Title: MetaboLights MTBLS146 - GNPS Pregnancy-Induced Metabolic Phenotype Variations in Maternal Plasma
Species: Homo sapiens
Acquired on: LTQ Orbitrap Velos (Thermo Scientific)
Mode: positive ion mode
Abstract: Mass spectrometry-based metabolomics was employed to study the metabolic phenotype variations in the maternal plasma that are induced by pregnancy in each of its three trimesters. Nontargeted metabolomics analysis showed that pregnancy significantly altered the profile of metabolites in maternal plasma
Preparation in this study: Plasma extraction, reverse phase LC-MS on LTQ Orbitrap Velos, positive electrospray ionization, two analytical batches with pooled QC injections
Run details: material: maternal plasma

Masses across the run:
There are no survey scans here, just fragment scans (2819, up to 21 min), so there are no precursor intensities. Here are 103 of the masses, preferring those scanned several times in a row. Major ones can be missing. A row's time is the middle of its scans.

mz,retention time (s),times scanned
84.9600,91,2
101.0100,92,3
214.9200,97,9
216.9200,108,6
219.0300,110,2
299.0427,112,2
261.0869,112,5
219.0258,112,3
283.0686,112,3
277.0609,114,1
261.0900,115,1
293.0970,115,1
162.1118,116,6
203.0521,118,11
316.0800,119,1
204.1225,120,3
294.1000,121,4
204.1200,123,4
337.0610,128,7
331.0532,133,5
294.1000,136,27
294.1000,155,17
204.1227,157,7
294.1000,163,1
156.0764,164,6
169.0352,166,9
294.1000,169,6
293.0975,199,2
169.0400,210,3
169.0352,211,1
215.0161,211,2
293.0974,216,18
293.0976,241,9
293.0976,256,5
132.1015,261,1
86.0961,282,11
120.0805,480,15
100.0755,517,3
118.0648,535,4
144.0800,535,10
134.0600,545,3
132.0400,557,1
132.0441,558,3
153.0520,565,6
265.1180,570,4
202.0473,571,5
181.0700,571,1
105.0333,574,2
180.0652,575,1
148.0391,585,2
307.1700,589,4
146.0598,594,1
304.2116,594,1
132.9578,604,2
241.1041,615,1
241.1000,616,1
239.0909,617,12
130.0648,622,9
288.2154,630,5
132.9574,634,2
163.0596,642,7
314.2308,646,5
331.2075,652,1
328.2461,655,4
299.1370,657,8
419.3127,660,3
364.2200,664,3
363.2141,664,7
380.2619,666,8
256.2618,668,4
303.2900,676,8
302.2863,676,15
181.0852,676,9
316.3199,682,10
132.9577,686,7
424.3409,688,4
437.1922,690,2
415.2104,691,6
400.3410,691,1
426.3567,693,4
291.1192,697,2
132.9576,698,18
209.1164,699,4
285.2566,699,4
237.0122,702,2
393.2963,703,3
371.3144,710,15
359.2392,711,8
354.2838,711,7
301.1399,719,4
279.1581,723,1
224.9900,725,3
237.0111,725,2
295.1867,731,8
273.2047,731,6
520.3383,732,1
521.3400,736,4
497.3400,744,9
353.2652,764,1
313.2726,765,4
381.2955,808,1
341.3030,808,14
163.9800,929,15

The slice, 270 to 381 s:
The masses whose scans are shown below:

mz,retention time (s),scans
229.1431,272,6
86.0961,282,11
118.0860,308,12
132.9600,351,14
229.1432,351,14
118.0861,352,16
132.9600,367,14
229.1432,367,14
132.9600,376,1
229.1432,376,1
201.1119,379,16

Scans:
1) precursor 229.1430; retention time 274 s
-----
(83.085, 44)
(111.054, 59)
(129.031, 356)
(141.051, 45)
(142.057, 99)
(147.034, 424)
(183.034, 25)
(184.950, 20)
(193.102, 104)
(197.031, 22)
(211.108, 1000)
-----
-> Tentative composition C12H21O4+. This scan alone may not settle the call. Some main peaks are unassigned, so the spectrum may be mixed.

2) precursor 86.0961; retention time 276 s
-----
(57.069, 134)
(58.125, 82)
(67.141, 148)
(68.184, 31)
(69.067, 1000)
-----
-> Tentative composition C5H12N+.

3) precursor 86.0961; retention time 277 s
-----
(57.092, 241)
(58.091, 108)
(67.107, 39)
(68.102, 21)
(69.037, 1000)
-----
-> Tentative composition C5H12N+. This scan alone may not settle the call. Some main peaks are unassigned, so the spectrum may be mixed.

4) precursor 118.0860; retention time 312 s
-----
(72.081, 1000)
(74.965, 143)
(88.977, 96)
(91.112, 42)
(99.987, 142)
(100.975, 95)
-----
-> The ion is C5H12NO2+. Confidence 1.00.
Peaks: 72.081 C4H10N+

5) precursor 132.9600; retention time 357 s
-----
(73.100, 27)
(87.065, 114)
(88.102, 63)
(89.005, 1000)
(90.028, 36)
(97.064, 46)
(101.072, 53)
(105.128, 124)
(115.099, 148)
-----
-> Likely inorganic or metal-containing ion. This scan alone may not settle the call. Confidence 0.78.

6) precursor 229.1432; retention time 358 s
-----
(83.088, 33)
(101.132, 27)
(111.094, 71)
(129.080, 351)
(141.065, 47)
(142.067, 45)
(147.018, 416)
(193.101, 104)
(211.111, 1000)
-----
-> The ion is C12H21O4+. This scan alone may not settle the call. Some main peaks are unassigned, so the spectrum may be mixed.

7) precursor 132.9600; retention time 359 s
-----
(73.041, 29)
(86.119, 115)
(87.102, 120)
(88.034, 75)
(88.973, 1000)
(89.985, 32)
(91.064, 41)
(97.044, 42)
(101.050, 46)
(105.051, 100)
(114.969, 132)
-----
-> Likely inorganic or metal-containing ion. This scan alone may not settle the call. Confidence 0.78.

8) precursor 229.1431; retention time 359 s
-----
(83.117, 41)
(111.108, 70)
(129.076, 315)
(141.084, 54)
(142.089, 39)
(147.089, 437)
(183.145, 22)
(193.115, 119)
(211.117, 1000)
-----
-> The ion is C12H21O4+. This scan alone may not settle the call. Some main peaks are unassigned, so the spectrum may be mixed.

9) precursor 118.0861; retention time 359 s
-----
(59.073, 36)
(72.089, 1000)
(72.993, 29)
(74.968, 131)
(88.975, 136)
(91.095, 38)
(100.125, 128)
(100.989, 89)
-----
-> The ion is C5H12NO2+. This scan alone may not settle the call. Some main peaks are unassigned, so the spectrum may be mixed.

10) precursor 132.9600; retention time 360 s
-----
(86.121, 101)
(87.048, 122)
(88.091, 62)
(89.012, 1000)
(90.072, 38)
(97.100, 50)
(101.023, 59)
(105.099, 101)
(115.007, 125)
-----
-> Likely inorganic or metal-containing ion. This scan alone may not settle the call. Confidence 0.78.

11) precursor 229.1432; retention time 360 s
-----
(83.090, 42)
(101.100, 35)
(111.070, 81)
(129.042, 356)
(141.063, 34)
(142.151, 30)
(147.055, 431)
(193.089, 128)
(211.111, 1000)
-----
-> The ion is C12H21O4+. This scan alone may not settle the call. Some main peaks are unassigned, so the spectrum may be mixed.

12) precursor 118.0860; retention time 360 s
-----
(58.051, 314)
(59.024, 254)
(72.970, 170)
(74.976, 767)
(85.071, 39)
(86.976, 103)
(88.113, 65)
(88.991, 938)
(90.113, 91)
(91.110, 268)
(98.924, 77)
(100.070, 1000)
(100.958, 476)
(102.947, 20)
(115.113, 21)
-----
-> Tentative composition C5H12NO2+. Some main peaks are unassigned, so the spectrum may be mixed.

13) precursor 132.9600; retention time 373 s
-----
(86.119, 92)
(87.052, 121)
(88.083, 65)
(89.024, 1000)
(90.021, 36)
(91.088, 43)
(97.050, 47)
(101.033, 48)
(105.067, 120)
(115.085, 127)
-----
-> Likely inorganic or metal-containing ion. This scan alone may not settle the call. Confidence 0.78.

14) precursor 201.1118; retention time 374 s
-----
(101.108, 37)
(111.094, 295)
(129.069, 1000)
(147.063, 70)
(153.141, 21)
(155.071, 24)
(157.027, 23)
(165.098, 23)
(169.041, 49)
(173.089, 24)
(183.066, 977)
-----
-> Tentative composition C10H17O4+. This scan alone may not settle the call. Some main peaks are unassigned, so the spectrum may be mixed.

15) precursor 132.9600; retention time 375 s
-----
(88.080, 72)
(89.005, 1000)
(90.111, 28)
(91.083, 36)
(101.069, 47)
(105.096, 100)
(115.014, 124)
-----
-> Likely inorganic or metal-containing ion. This scan alone may not settle the call. Confidence 0.78.

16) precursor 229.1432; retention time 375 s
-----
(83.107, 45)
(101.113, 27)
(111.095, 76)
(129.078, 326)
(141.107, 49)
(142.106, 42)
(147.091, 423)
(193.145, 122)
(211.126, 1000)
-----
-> Tentative composition C12H21O4+. This scan alone may not settle the call. Some main peaks are unassigned, so the spectrum may be mixed.

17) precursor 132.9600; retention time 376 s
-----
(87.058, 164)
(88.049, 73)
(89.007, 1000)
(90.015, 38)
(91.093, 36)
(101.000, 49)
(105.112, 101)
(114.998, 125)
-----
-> Likely inorganic or metal-containing ion. This scan alone may not settle the call. Confidence 0.78.

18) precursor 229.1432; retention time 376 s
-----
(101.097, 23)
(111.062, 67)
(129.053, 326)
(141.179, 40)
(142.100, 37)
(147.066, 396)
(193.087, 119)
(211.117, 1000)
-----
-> The ion is C12H21O4+. This scan alone may not settle the call. Some main peaks are unassigned, so the spectrum may be mixed.

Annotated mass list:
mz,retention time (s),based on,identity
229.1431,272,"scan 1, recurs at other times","tentatively C12H21O4+ (the spectrum may be mixed) (perhaps background, or a peak's tail)"
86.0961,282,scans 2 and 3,tentatively C5H12N+
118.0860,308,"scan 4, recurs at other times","C5H12NO2+ (perhaps background, or a peak's tail)"
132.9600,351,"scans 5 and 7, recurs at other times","probably an inorganic or metal-containing ion (perhaps background, or a peak's tail)"
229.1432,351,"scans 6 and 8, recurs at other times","probably C12H21O4+ (the spectrum may be mixed) (perhaps background, or a peak's tail)"
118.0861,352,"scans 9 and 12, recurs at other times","probably C5H12NO2+ (the spectrum may be mixed) (perhaps background, or a peak's tail)"
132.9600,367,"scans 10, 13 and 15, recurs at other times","probably an inorganic or metal-containing ion (perhaps background, or a peak's tail)"
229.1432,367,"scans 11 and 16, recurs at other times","probably C12H21O4+ (the spectrum may be mixed) (perhaps background, or a peak's tail)"
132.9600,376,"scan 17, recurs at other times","probably an inorganic or metal-containing ion (perhaps background, or a peak's tail)"
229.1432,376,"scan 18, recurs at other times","probably C12H21O4+ (the spectrum may be mixed) (perhaps background, or a peak's tail)"
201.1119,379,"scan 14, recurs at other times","tentatively C10H17O4+ (the spectrum may be mixed) (perhaps background, or a peak's tail)"